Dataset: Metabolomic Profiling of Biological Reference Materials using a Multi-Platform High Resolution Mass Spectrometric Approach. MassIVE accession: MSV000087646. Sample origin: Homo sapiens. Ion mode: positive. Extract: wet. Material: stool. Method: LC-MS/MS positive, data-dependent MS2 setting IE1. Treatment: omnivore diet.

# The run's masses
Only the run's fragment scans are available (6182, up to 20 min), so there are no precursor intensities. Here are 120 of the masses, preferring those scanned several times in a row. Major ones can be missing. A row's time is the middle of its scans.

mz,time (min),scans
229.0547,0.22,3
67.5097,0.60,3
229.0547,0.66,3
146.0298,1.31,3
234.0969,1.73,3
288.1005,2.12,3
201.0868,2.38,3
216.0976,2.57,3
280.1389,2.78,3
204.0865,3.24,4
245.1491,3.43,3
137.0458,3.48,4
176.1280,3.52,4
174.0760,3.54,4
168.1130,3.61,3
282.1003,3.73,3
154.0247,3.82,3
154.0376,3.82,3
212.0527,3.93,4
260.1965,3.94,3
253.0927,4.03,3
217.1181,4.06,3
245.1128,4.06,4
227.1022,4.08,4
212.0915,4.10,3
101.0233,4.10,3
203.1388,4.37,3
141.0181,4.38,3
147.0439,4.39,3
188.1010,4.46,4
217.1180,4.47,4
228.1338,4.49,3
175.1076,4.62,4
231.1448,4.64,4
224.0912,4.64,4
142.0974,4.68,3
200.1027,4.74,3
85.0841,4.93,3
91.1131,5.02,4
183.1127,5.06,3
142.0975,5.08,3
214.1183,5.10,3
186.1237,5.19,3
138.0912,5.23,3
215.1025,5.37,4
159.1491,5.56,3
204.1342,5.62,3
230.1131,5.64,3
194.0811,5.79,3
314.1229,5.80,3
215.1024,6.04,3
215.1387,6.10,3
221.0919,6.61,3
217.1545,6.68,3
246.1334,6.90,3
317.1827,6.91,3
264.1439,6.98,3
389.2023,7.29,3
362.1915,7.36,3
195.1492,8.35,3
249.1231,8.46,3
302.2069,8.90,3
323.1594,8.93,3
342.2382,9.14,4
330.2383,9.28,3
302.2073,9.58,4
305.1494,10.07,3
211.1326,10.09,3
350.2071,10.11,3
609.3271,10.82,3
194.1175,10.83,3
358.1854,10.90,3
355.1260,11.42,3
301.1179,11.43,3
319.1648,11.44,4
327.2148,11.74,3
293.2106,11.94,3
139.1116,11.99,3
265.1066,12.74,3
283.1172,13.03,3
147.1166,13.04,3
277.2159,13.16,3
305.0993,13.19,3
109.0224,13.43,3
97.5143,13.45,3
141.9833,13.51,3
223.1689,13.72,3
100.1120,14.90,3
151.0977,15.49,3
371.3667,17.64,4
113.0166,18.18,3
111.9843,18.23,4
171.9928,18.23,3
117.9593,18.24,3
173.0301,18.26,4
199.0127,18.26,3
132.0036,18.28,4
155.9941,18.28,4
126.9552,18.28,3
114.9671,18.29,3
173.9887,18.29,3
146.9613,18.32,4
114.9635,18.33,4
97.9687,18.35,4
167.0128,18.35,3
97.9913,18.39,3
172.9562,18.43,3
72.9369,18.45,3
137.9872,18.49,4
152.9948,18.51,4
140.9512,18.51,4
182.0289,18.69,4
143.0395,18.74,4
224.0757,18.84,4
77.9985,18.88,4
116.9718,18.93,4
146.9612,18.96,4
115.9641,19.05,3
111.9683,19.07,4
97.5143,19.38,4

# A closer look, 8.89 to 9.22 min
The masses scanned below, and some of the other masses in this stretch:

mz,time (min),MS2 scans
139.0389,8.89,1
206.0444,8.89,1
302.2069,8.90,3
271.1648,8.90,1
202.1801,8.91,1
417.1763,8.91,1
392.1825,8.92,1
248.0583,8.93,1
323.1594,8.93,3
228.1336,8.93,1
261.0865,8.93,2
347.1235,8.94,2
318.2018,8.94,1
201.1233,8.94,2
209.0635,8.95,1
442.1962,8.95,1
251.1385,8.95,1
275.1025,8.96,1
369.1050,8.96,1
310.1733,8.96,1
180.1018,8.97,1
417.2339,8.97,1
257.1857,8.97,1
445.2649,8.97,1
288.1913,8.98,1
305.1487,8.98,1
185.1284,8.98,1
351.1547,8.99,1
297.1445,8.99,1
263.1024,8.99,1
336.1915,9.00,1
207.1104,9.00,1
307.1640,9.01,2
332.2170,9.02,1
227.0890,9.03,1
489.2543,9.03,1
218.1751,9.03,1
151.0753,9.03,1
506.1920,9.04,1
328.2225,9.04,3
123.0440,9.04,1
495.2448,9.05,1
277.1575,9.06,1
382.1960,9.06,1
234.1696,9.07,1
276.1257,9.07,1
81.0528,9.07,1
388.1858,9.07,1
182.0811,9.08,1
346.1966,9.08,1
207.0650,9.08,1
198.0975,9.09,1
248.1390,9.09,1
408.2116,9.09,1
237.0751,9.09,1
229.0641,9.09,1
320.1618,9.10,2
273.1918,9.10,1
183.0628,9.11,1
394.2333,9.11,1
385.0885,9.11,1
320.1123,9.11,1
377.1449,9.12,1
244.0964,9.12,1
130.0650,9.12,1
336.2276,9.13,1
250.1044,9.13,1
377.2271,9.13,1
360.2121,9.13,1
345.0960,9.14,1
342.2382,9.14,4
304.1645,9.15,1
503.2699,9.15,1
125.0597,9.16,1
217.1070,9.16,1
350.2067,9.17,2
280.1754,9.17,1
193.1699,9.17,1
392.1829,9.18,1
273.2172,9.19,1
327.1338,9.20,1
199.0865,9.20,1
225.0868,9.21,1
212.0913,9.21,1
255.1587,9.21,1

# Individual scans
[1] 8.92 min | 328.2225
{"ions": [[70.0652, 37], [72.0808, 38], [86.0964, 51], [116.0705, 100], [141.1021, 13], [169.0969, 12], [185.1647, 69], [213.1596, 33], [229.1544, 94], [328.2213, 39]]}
Likely formula C16H29N3O4 ([M+H]+, ion C16H30N3O4+).
Peak assignments:
- 70.0652: C4H8N+
- 72.0808: C4H10N+
- 86.0964: C5H12N+
- 116.0705: C5H10NO2+
- 141.1021: C7H13N2O+ (C9H17NO3 lost)
- 169.0969: C8H13N2O2+ (C8H17NO2 lost)
- 185.1647: C10H21N2O+ (C6H9NO3 lost)
- 213.1596: C11H21N2O2+ (C5H9NO2 lost)
- 229.1544: C11H21N2O3+ (C5H9NO lost)
- 328.2213: C16H30N3O4+ (precursor)

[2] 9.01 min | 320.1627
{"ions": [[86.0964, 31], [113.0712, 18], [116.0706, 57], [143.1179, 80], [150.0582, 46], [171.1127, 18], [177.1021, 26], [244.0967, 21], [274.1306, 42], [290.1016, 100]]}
Likely formula C13H25N3O4S ([M+H]+, ion C13H26N3O4S+). A better scan would help confirm this.
Peak assignments:
- 86.0964: C5H12N+
- 113.0712: C5H9N2O+
- 116.0706: C5H10NO2+
- 143.1179: C7H15N2O+ (C6H11NO3S lost)
- 150.0582: C5H12NO2S+ (C8H14N2O2 lost)
- 171.1127: C8H15N2O2+ (C5H11NO2S lost)
- 177.1021: C10H13N2O+
Candidates for C13H25N3O4S [M+H]+, with the chance of each:
- 0.15 Gly-Ile-Met, CCC(C)C(NC(=O)CN)C(=O)NC(CCSC)C(=O)O
- 0.85 something else

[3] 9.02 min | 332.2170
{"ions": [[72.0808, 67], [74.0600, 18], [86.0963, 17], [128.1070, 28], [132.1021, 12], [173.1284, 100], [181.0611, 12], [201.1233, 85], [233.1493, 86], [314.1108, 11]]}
Likely formula C15H29N3O5 ([M+H]+, ion C15H30N3O5+).
Peak assignments:
- 72.0808: C4H10N+
- 74.0600: C3H8NO+
- 86.0963: C5H12N+
- 128.1070: C7H14NO+
- 132.1021: C6H14NO2+
- 173.1284: C8H17N2O2+ (C7H13NO3 lost)
- 181.0611: C8H9N2O3+
- 201.1233: C9H17N2O3+ (C6H13NO2 lost)
- 233.1493: C10H21N2O4+ (C5H9NO lost)
Candidates for C15H29N3O5 [M+H]+, with the chance of each:
- 0.16 Val-Thr-Leu, CC(C)CC(NC(=O)C(NC(=O)C(N)C(C)C)C(C)O)C(=O)O
- 0.06 Val-Thr-Ile, CCC(C)C(NC(=O)C(NC(=O)C(N)C(C)C)C(C)O)C(=O)O
- 0.78 something else

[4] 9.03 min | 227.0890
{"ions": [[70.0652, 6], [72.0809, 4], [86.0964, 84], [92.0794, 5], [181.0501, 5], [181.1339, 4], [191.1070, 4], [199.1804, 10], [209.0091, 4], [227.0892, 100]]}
By mass alone: 70.0652 C4H8N+.

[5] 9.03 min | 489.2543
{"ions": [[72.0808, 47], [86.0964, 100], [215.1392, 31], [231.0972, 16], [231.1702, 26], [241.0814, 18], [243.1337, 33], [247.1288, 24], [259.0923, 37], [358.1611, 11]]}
Likely formula C21H36N4O9 ([M+H]+, ion C21H37N4O9+).
Peak assignments:
- 72.0808: C4H10N+
- 86.0964: C5H12N+
- 215.1392: C10H19N2O3+
- 231.0972: C9H15N2O5+
- 231.1702: C11H23N2O3+
- 241.0814: C10H13N2O5+
- 243.1337: C11H19N2O4+
- 247.1288: C10H19N2O5+
- 259.0923: C10H15N2O6+
- 358.1611: C15H24N3O7+ (C6H13NO2 lost)

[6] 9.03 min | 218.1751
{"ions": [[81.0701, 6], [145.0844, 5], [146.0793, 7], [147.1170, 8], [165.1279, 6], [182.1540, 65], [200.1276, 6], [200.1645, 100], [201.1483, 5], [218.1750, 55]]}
Likely formula C11H23NO3 ([M+H]+, ion C11H24NO3+).
Peak assignments:
- 81.0701: C6H9+
- 147.1170: C11H15+
- 165.1279: C11H17O+ (2 H2O + NH3 lost)
- 182.1540: C11H20NO+ (2 H2O lost)
- 200.1645: C11H22NO2+ (H2O lost)
- 201.1483: C11H21O3+ (NH3 lost)
- 218.1750: C11H24NO3+ (precursor)
Candidates for C11H23NO3 [M+H]+, with the chance of each:
- 0.19 11-amino-10-hydroxyundecanoic acid, NCC(O)CCCCCCCCC(=O)O
- 0.81 something else

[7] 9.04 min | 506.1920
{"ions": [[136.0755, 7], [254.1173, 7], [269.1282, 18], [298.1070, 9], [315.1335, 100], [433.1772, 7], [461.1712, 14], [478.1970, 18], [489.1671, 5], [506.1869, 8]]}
Likely formula C27H27N3O7 ([M+H]+, ion C27H28N3O7+).
Peak assignments:
- 136.0755: C8H10NO+
- 254.1173: C16H16NO2+
- 269.1282: C16H17N2O2+
- 298.1070: C17H16NO4+
- 315.1335: C17H19N2O4+ (C10H9NO3 lost)
- 461.1712: C26H25N2O6+ (CH3NO lost)
- 478.1970: C26H28N3O6+ (CO lost)
- 489.1671: C27H25N2O7+ (NH3 lost)
- 506.1869: C27H28N3O7+ (precursor)
Candidates for C27H27N3O7 [M+H]+, with the chance of each:
- 0.12 NC1Cc2ccc(O)c(c2)Oc2ccc(cc2)CC(C(=O)O)NC(=O)C(Cc2ccc(O)cc2)NC1=O (in silico)
- 0.04 NC1Cc2ccc(cc2)Oc2cc(ccc2O)CC(C(=O)O)NC(=O)C(Cc2ccc(O)cc2)NC1=O (in silico)
- 0.84 something else

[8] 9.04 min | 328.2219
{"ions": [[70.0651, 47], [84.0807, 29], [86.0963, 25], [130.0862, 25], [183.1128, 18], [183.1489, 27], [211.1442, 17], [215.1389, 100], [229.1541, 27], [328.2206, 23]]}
Likely formula C16H29N3O4 ([M+H]+, ion C16H30N3O4+).
Peak assignments:
- 70.0651: C4H8N+
- 84.0807: C5H10N+
- 86.0963: C5H12N+
- 130.0862: C6H12NO2+ (C10H18N2O2 lost)
- 183.1128: C9H15N2O2+ (C7H15NO2 lost)
- 183.1489: C10H19N2O+ (C6H11NO3 lost)
- 211.1442: C11H19N2O2+ (C5H11NO2 lost)
- 215.1389: C10H19N2O3+ (C6H11NO lost)
- 229.1541: C11H21N2O3+ (C5H9NO lost)
- 328.2206: C16H30N3O4+ (precursor)
Candidates for C16H29N3O4 [M+H]+, with the chance of each:
- 0.28 Ile-Pro-Val, CCC(C)C(N)C(=O)N1CCCC1C(=O)NC(C(=O)O)C(C)C
- 0.10 Leu-Pro-Val, CC(C)CC(N)C(=O)N1CCCC1C(=O)NC(C(=O)O)C(C)C
- 0.03 CCC(C)C(NC(=O)C1CCCN1C(=O)C(N)C(C)C)C(=O)O
- 0.59 something else

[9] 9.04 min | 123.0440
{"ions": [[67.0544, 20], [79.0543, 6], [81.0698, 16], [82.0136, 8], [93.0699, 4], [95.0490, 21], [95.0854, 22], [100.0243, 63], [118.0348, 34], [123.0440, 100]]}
Likely formula C7H6O2 ([M+H]+, ion C7H7O2+).

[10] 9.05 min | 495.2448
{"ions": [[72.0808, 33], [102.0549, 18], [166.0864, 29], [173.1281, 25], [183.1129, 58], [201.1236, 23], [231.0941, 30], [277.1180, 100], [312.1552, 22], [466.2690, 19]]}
Likely formula C23H34N4O8 ([M+H]+, ion C23H35N4O8+).
Peak assignments:
- 72.0808: C4H10N+
- 102.0549: C4H8NO2+
- 166.0864: C9H12NO2+
- 173.1281: C8H17N2O2+
- 183.1129: C9H15N2O2+
- 201.1236: C9H17N2O3+
- 231.0941: C4H15N4O7+
- 277.1180: C14H17N2O4+
- 312.1552: C14H22N3O5+ (C9H13NO3 lost)
Candidates for C23H34N4O8 [M+H]+, with the chance of each:
- 0.19 CC(C)C(N)C(=O)NC(C(=O)NC(CCC(=O)O)C(=O)NC(Cc1ccccc1)C(=O)O)C(C)O (in silico)
- 0.81 something else

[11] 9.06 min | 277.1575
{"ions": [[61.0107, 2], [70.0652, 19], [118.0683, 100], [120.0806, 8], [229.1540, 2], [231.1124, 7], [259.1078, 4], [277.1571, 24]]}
Level 3: related to the [M+H]+ ion of Met-Leu, CSCCC(N)C(=O)NC(CC(C)C)C(=O)O, with +CH2 (+14.0157 Da). Ion C12H25N2O3S+, neutral C12H24N2O3S. Most simply one more CH2 (methylated form or homolog), position undetermined. The scaffold is a hypothesis.
Peak assignments:
- 61.0107: C2H5S+
- 70.0652: C4H8N+
- 118.0683: C5H12NS+ (C7H13NO3 lost)
- 120.0806: C8H10N+
- 229.1540: C11H21N2O3+ (CH4S lost)
- 277.1571: C12H25N2O3S+ (precursor)

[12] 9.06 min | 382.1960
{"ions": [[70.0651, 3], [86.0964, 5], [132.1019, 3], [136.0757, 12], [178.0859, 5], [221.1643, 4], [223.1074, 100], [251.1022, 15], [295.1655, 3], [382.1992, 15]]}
Tentatively Ser-Tyr-Ile, CCC(C)C(NC(=O)C(Cc1ccc(O)cc1)NC(=O)C(N)CO)C(=O)O or a related isomer (C18H27N3O6, [M+H]+). Class: Polypeptides.
Peak assignments:
- 86.0964: C5H12N+
- 136.0757: C8H10NO+
- 178.0859: C10H12NO2+
- 221.1643: C13H21N2O+ (C5H7NO5 lost)
- 223.1074: C11H15N2O3+ (C7H13NO3 lost)
- 251.1022: C12H15N2O4+ (C6H13NO2 lost)
- 382.1992: C18H28N3O6+ (precursor)
Candidates for C18H27N3O6 [M+H]+, with the chance of each:
- 0.17 Ser-Tyr-Ile, CCC(C)C(NC(=O)C(Cc1ccc(O)cc1)NC(=O)C(N)CO)C(=O)O
- 0.13 Ser-Tyr-Leu, CC(C)CC(NC(=O)C(Cc1ccc(O)cc1)NC(=O)C(N)CO)C(=O)O
- 0.70 something else

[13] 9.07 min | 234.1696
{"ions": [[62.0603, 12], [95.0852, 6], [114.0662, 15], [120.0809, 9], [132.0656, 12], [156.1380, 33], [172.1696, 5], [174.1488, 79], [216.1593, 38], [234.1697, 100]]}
Likely formula C11H23NO4 ([M+H]+, ion C11H24NO4+).
Peak assignments:
- 62.0603: C2H8NO+ (C9H16O3 lost)
- 95.0852: C7H11+
- 120.0809: C8H10N+
- 132.0656: C5H10NO3+ (C6H14O lost)
- 156.1380: C9H18NO+ (C2H6O3 lost)
- 172.1696: C10H22NO+ (CH2O3 lost)
- 174.1488: C9H20NO2+ (C2H4O2 lost)
- 216.1593: C11H22NO3+ (H2O lost)
- 234.1697: C11H24NO4+ (precursor)
Candidates for C11H23NO4 [M+H]+, with the chance of each:
- 0.10 CCCCCC(O)C(CC(=O)O)NCCO (in silico)
- 0.90 something else

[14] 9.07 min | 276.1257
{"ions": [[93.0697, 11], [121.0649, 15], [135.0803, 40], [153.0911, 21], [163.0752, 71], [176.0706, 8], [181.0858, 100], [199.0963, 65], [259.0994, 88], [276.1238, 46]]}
Likely formula C12H18O4S ([M+NH4]+, ion C12H22NO4S+).
Peak assignments:
- 93.0697: C7H9+ (C5H13NO4S lost)
- 121.0649: C8H9O+
- 135.0803: C9H11O+
- 153.0911: C9H13O2+ (C3H9NO2S lost)
- 163.0752: C10H11O2+
- 176.0706: C10H10NO2+
- 181.0858: C10H13O3+
- 199.0963: C10H15O4+ (C2H7NS lost)
- 259.0994: C12H19O4S+ (NH3 lost)
- 276.1238: C12H22NO4S+ (precursor)

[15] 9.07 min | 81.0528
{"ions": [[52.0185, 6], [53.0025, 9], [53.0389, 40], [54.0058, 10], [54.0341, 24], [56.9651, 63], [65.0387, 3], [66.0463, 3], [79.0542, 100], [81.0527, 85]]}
Unassigned.

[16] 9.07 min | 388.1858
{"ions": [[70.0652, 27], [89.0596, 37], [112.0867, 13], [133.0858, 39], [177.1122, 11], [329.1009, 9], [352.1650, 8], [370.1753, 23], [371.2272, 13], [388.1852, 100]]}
Precursor loses H2O to 370.1753, 2 H2O to 352.1650. Tentative formulas, best first: C20H26N3O5+, score 0.89. Top candidate: [M+H]+ of C20H25N3O5. Under C20H26N3O5+: assigned product ions: 370.1753 C20H24N3O4+, 352.1650 C20H22N3O3+, 112.0867 C5H10N3+, 70.0652 C4H8N+.

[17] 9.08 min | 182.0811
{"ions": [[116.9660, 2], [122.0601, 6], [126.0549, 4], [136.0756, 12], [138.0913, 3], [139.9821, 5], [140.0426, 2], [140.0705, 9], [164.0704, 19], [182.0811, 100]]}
Composition C9H12NO3+; not identified further.
Peak assignments:
- 122.0601: C7H8NO+ (C2H4O2 lost)
- 126.0549: C6H8NO2+ (C3H4O lost)
- 136.0756: C8H10NO+ (CH2O2 lost)
- 138.0913: C8H12NO+ (CO2 lost)
- 140.0705: C7H10NO2+ (C2H2O lost)
- 164.0704: C9H10NO2+ (H2O lost)
- 182.0811: C9H12NO3+ (precursor)

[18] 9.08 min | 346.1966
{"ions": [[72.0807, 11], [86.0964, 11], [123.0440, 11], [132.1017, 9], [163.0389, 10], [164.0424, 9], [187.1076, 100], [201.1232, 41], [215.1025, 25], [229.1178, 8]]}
Likely formula C15H27N3O6 ([M+H]+, ion C15H28N3O6+).
Peak assignments:
- 72.0807: C4H10N+
- 86.0964: C5H12N+
- 123.0440: C7H7O2+
- 132.1017: C6H14NO2+
- 163.0389: C9H7O3+
- 187.1076: C8H15N2O3+ (C7H13NO3 lost)
- 201.1232: C9H17N2O3+ (C6H11NO3 lost)
- 215.1025: C9H15N2O4+ (C6H13NO2 lost)
- 229.1178: C10H17N2O4+ (C5H11NO2 lost)
Candidates for C15H27N3O6 [M+H]+, with the chance of each:
- 0.06 Val-Asp-Ile, CCC(C)C(NC(=O)C(CC(=O)O)NC(=O)C(N)C(C)C)C(=O)O
- 0.04 Asp-Val-Ile, CCC(C)C(NC(=O)C(NC(=O)C(N)CC(=O)O)C(C)C)C(=O)O
- 0.04 Leu-Asp-Val, CC(C)CC(N)C(=O)NC(CC(=O)O)C(=O)NC(C(=O)O)C(C)C
- 0.03 Val-Asp-Leu, CC(C)CC(NC(=O)C(CC(=O)O)NC(=O)C(N)C(C)C)C(=O)O
- 0.03 Asp-Val-Leu, CC(C)CC(NC(=O)C(NC(=O)C(N)CC(=O)O)C(C)C)C(=O)O
- 0.80 something else

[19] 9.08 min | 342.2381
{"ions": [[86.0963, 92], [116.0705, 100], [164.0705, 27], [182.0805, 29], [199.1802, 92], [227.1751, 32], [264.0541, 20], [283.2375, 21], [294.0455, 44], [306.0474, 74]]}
Likely formula C17H31N3O4 ([M+H]+, ion C17H32N3O4+).
Peak assignments:
- 86.0963: C5H12N+
- 116.0705: C5H10NO2+
- 164.0705: C9H10NO2+
- 182.0805: C9H12NO3+ (C8H20N2O lost)
- 199.1802: C11H23N2O+ (C6H9NO3 lost)
- 227.1751: C12H23N2O2+ (C5H9NO2 lost)
- 283.2375: C16H31N2O2+ (CHNO2 lost)
Candidates for C17H31N3O4 [M+H]+, with the chance of each:
- 0.19 Ile-Ile-Pro, CCC(C)C(N)C(=O)NC(C(=O)N1CCCC1C(=O)O)C(C)CC
- 0.18 Ile-Leu-Pro, CCC(C)C(N)C(=O)NC(CC(C)C)C(=O)N1CCCC1C(=O)O
- 0.18 Leu-Ile-Pro, CCC(C)C(NC(=O)C(N)CC(C)C)C(=O)N1CCCC1C(=O)O
- 0.13 Leu-Leu-Pro, CC(C)CC(N)C(=O)NC(CC(C)C)C(=O)N1CCCC1C(=O)O
- 0.32 something else

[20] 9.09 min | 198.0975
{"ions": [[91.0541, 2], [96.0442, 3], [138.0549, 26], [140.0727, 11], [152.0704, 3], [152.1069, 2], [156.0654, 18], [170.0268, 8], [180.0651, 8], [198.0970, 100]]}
No annotation.

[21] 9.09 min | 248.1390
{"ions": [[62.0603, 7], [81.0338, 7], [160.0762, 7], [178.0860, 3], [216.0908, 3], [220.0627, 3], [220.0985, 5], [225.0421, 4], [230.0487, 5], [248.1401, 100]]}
Ion formula probably C13H18N3O2+.
Peak assignments:
- 62.0603: C2H8NO+ (C11H10N2O lost)
- 81.0338: C5H5O+ (C8H13N3O lost)
- 160.0762: C10H10NO+ (C3H8N2O lost)
- 178.0860: C10H12NO2+ (C3H6N2 lost)
- 248.1401: C13H18N3O2+ (precursor)

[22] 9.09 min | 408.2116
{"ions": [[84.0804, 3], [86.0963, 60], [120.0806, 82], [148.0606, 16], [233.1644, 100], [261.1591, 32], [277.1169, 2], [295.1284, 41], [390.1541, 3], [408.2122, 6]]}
Likely formula C20H29N3O6 ([M+H]+, ion C20H30N3O6+). Class: Polypeptides.
Peak assignments:
- 86.0963: C5H12N+
- 120.0806: C8H10N+
- 148.0606: C5H10NO4+
- 233.1644: C14H21N2O+ (C6H9NO5 lost)
- 261.1591: C15H21N2O2+ (C5H9NO4 lost)
- 295.1284: C14H19N2O5+ (C6H11NO lost)
- 408.2122: C20H30N3O6+ (precursor)
Candidates for C20H29N3O6 [M+H]+, with the chance of each:
- 0.28 Leu-Phe-Glu, CC(C)CC(N)C(=O)NC(Cc1ccccc1)C(=O)NC(CCC(=O)O)C(=O)O
- 0.17 Ile-Phe-Glu, CCC(C)C(N)C(=O)NC(Cc1ccccc1)C(=O)NC(CCC(=O)O)C(=O)O
- 0.55 something else

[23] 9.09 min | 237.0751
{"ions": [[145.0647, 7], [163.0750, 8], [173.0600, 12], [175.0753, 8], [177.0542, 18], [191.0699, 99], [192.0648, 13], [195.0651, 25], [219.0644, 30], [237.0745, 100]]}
Likely formula C12H12O5 ([M+H]+, ion C12H13O5+).
Peak assignments:
- 145.0647: C10H9O+ (C2H4O4 lost)
- 163.0750: C10H11O2+ (C2H2O3 lost)
- 173.0600: C11H9O2+ (CH2O2 + H2O lost)
- 175.0753: C11H11O2+ (CH2O3 lost)
- 177.0542: C10H9O3+ (C2H4O2 lost)
- 191.0699: C11H11O3+ (CH2O2 lost)
- 195.0651: C10H11O4+ (C2H2O lost)
- 219.0644: C12H11O4+ (H2O lost)
- 237.0745: C12H13O5+ (precursor)

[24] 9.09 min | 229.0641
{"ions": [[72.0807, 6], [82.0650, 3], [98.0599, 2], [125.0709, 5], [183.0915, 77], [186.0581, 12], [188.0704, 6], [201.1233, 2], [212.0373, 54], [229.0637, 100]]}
Composition C9H13N2O3S+; not identified further.

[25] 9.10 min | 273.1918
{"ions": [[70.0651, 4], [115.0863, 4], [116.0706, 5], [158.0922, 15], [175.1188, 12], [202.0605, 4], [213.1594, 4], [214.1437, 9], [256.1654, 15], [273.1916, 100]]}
Formula C12H24N4O3, ion [M+H]+. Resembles Arg-C6:0 (CCCCCC(=O)NC(CCCNC(=N)N)C(=O)O) but not peak for peak; possibly an isomer.
Peak assignments:
- 115.0863: C5H11N2O+ (C7H14N2O2 lost)
- 116.0706: C5H10NO2+ (C7H15N3O lost)
- 158.0922: C6H12N3O2+ (C6H13NO lost)
- 175.1188: C6H15N4O2+ (C6H10O lost)
- 213.1594: C11H21N2O2+ (CH4N2O lost)
- 214.1437: C11H20NO3+ (CH5N3 lost)
- 256.1654: C12H22N3O3+ (NH3 lost)
- 273.1916: C12H25N4O3+ (precursor)

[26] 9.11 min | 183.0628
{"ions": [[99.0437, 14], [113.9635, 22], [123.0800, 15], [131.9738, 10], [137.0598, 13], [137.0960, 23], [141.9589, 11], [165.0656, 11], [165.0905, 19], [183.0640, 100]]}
Ion formula probably C7H12NaO4+. This ion alone may not settle the call.

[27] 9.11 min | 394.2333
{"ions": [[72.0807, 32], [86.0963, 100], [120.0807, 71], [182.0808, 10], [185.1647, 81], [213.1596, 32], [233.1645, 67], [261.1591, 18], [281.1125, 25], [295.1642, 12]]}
Tentative formulas, best first: C20H32N3O5+, score 0.79. Top candidate: [M+H]+ of C20H31N3O5. Under C20H32N3O5+: peaks explained: 295.1642 C15H23N2O4+, 281.1125 C13H17N2O5+, 261.1591 C15H21N2O2+, 233.1645 C14H21N2O+, 213.1596 C11H21N2O2+, 185.1647 C10H21N2O+, 182.0808 C9H12NO3+, 120.0807 C8H10N+, 86.0963 C5H12N+, 72.0807 C4H10N+.

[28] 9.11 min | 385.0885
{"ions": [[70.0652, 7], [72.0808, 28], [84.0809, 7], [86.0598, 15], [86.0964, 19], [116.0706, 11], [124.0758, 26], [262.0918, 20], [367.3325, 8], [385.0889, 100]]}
By mass alone: 124.0758 C7H10NO+, 116.0706 C5H10NO2+, 86.0964 C5H12N+, 86.0598 C4H8NO+, 84.0809 C5H10N+, 72.0808 C4H10N+, 70.0652 C4H8N+. Tentative formulas, best first: C15H17N2O10+, score 0.10.

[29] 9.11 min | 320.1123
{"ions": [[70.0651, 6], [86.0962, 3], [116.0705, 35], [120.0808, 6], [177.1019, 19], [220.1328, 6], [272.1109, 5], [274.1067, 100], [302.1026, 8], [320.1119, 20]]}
Ion formula probably C16H18NO6+. This ion alone may not settle the call.
Peak assignments:
- 70.0651: C4H8N+
- 116.0705: C5H10NO2+
- 120.0808: C8H10N+
- 220.1328: C13H18NO2+ (C3O4 lost)
- 274.1067: C15H16NO4+ (CH2O2 lost)
- 302.1026: C16H16NO5+ (H2O lost)
- 320.1119: C16H18NO6+ (precursor)

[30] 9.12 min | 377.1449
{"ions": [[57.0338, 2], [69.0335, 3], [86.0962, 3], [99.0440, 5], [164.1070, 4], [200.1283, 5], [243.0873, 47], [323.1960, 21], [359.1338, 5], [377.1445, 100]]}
Likely Riboflavin, Cc1cc2nc3c(=O)[nH]c(=O)nc-3n(CC(O)C(O)C(O)CO)c2cc1C (C17H20N4O6, [M+H]+).
Peak assignments:
- 57.0338: C3H5O+
- 69.0335: C4H5O+
- 86.0962: C5H12N+
- 99.0440: C5H7O2+
- 164.1070: C10H14NO+
- 243.0873: C12H11N4O2+ (C5H10O4 lost)
- 359.1338: C17H19N4O5+ (H2O lost)
- 377.1445: C17H21N4O6+ (precursor)
Candidates for C17H20N4O6 [M+H]+, with the chance of each:
- 0.78 Riboflavin, Cc1cc2nc3c(=O)[nH]c(=O)nc-3n(CC(O)C(O)C(O)CO)c2cc1C
- 0.06 Cc1cc2nc(-c3nnco3)c(=O)n(CC(O)C(O)C(O)CO)c2cc1C
- 0.05 Cc1cc2nc3[nH]c(=O)n(CC(O)C(O)C(O)CO)c(=O)c3nc2cc1C
- 0.04 Cc1cccc2c1nc1c(=O)n(C)c(=O)nc-1n2CC(O)C(O)C(O)CO
- 0.07 something else

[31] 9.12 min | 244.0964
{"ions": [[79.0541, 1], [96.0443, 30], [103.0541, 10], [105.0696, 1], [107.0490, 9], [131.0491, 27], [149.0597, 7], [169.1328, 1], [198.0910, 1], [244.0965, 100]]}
Composition C14H14NO3+; not identified further. Possibly formed in the source.
Peak assignments:
- 96.0443: C5H6NO+ (C9H8O2 lost)
- 103.0541: C8H7+ (C6H7NO3 lost)
- 107.0490: C7H7O+ (C7H7NO2 lost)
- 131.0491: C9H7O+ (C5H7NO2 lost)
- 149.0597: C9H9O2+ (C5H5NO lost)
- 198.0910: C13H12NO+ (CH2O2 lost)
- 244.0965: C14H14NO3+ (precursor)

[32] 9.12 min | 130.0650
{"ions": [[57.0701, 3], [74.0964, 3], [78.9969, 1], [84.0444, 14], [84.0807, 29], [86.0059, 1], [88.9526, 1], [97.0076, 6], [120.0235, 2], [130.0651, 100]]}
Ion formula probably C9H8N+.

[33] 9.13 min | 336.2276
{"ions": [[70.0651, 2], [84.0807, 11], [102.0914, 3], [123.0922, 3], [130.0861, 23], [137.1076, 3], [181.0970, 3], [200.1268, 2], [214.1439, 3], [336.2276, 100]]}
Ion formula probably C18H30N3O3+.
Peak assignments:
- 70.0651: C4H8N+
- 84.0807: C5H10N+
- 102.0914: C5H12NO+
- 123.0922: C7H11N2+
- 130.0861: C6H12NO2+
- 137.1076: C8H13N2+ (C10H17NO3 lost)
- 181.0970: C9H13N2O2+ (C9H17NO lost)
- 214.1439: C11H20NO3+ (C7H10N2 lost)
- 336.2276: C18H30N3O3+ (precursor)

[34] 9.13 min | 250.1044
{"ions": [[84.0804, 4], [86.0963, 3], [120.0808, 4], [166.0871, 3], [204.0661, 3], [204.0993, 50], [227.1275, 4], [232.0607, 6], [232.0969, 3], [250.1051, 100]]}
Likely formula C11H17NO4 ([M+Na]+, ion C11H17NNaO4+). This ion alone may not settle the call.
Peak assignments:
- 84.0804: C5H10N+ (C6H7NaO4 lost)
- 86.0963: C5H12N+ (C6H5NaO4 lost)
- 120.0808: C8H10N+ (C3H7NaO4 lost)
- 166.0871: C9H12NO2+ (C2H5NaO2 lost)
- 204.0993: C10H15NNaO2+ (CH2O2 lost)
- 250.1051: C11H17NNaO4+ (precursor)

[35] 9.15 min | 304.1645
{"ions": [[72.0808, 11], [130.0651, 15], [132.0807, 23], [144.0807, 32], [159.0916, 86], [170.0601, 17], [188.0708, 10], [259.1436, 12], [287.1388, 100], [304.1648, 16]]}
Likely tryptophylvaline, CC(C)C(NC(=O)C(N)Cc1c[nH]c2ccccc12)C(=O)O or a close isomer (C16H21N3O3, [M+H]+).
Peak assignments:
- 72.0808: C4H10N+
- 130.0651: C9H8N+ (C7H14N2O3 lost)
- 132.0807: C9H10N+ (C7H12N2O3 lost)
- 144.0807: C10H10N+ (C6H12N2O3 lost)
- 159.0916: C10H11N2+ (C6H11NO3 lost)
- 170.0601: C11H8NO+ (C5H14N2O2 lost)
- 188.0708: C11H10NO2+ (C5H12N2O lost)
- 259.1436: C15H19N2O2+ (CH3NO lost)
- 287.1388: C16H19N2O3+ (NH3 lost)
- 304.1648: C16H22N3O3+ (precursor)

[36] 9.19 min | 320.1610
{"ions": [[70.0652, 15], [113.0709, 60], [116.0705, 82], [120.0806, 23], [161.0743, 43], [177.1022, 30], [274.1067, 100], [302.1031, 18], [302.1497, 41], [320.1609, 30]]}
Likely formula C16H21N3O4 ([M+H]+, ion C16H22N3O4+).
Peak assignments:
- 70.0652: C4H8N+
- 113.0709: C5H9N2O+
- 116.0705: C5H10NO2+
- 120.0806: C8H10N+
- 177.1022: C10H13N2O+ (C6H9NO3 lost)
- 274.1067: C15H16NO4+ (CH6N2 lost)
- 302.1497: C16H20N3O3+ (H2O lost)
- 320.1609: C16H22N3O4+ (precursor)
Candidates for C16H21N3O4 [M+H]+, with the chance of each:
- 0.48 Gly-Phe-Pro, NCC(=O)NC(Cc1ccccc1)C(=O)N1CCCC1C(=O)O
- 0.04 Phe-Gly-Pro, NC(Cc1ccccc1)C(=O)NCC(=O)N1CCCC1C(=O)O
- 0.48 something else

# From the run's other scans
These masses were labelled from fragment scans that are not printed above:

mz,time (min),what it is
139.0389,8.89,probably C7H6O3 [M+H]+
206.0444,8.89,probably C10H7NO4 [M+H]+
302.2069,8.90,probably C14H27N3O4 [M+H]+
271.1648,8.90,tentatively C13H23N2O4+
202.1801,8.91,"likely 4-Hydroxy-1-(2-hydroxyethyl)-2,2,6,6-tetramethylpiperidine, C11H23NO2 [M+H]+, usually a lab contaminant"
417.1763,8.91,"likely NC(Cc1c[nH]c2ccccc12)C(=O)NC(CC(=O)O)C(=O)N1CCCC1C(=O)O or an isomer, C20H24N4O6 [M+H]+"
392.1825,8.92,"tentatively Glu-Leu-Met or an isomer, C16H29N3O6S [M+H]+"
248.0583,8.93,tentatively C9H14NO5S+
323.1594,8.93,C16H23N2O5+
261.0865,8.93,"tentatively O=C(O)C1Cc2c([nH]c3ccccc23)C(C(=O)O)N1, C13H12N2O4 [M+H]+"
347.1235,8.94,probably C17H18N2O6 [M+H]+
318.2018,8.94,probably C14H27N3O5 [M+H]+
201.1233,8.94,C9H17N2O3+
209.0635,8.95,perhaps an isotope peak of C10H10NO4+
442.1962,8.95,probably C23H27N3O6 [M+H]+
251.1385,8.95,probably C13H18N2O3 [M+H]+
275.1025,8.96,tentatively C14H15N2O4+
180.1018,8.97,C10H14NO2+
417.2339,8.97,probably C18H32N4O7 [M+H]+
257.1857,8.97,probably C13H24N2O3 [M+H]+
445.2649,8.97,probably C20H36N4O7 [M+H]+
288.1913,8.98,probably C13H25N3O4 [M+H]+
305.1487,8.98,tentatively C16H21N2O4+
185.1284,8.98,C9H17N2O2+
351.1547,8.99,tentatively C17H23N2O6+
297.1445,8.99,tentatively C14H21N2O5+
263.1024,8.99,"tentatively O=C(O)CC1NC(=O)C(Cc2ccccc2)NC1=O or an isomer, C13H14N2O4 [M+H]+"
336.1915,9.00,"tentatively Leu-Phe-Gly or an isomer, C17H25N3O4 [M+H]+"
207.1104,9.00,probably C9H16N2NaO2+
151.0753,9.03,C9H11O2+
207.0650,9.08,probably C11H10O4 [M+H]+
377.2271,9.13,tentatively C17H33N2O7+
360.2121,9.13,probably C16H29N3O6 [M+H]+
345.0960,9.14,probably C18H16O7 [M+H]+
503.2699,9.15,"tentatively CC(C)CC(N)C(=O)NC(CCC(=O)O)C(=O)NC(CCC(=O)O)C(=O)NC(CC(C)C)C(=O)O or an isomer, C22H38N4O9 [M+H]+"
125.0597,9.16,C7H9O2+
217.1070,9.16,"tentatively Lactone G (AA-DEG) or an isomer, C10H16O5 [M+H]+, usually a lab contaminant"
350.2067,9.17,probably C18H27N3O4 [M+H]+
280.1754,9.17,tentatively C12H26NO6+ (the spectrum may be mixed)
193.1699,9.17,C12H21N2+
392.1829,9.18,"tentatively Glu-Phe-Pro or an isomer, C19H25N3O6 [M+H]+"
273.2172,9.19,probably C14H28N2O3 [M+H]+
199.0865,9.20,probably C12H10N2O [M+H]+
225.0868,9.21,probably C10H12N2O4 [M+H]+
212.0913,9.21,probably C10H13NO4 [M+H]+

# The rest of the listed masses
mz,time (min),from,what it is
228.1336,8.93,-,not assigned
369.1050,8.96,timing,probably [M+Na]+ of the molecule that gives 347.1235 (C17H18N2O6)
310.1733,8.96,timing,probably [M+Na]+ of the molecule that gives 288.1913 (C13H25N3O4)
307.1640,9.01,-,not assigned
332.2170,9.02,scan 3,probably C15H29N3O5 [M+H]+
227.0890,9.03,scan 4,not assigned
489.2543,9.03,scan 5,probably C21H36N4O9 [M+H]+
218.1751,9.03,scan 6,probably C11H23NO3 [M+H]+
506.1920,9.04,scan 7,probably C27H27N3O7 [M+H]+
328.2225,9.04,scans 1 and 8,probably C16H29N3O4 [M+H]+
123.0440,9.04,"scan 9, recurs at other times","probably C7H6O2 [M+H]+ (perhaps background, or a peak's tail)"
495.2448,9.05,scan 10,probably C23H34N4O8 [M+H]+
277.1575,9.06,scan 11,probably C12H24N2O3S [M+H]+
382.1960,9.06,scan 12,"tentatively Ser-Tyr-Ile or an isomer, C18H27N3O6 [M+H]+"
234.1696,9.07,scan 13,probably C11H23NO4 [M+H]+
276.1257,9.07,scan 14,probably C12H18O4S [M+NH4]+
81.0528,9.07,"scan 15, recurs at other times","not assigned (perhaps background, or a peak's tail)"
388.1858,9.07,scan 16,not assigned
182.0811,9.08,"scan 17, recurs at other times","C9H12NO3+ (perhaps background, or a peak's tail)"
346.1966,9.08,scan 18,probably C15H27N3O6 [M+H]+
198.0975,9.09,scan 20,not assigned
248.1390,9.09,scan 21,tentatively C13H18N3O2+
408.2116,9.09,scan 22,probably C20H29N3O6 [M+H]+
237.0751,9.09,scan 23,probably C12H12O5 [M+H]+
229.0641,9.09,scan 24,probably C9H13N2O3S+
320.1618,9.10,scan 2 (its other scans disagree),probably C13H25N3O4S [M+H]+
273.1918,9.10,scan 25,"tentatively Arg-C6:0 or an isomer, C12H24N4O3 [M+H]+"
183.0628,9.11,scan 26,tentatively C7H12NaO4+
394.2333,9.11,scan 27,not assigned
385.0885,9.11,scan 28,not assigned
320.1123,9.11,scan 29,tentatively C16H18NO6+
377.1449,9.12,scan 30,"likely Riboflavin, C17H20N4O6 [M+H]+"
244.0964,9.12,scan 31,C14H14NO3+
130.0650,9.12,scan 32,tentatively C9H8N+
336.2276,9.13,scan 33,tentatively C18H30N3O3+
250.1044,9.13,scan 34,probably C11H17NO4 [M+Na]+
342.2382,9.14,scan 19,probably C17H31N3O4 [M+H]+
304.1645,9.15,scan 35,"likely tryptophylvaline or an isomer, C16H21N3O3 [M+H]+"
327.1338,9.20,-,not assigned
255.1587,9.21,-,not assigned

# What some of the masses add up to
- At 8.94 min, 2 masses probably come from one molecule, C17H18N2O6: 347.1235 [M+H]+ and 369.1050 [M+Na]+.
- At 8.98 min, 2 masses probably come from one molecule, C13H25N3O4: 288.1913 [M+H]+ and 310.1733 [M+Na]+.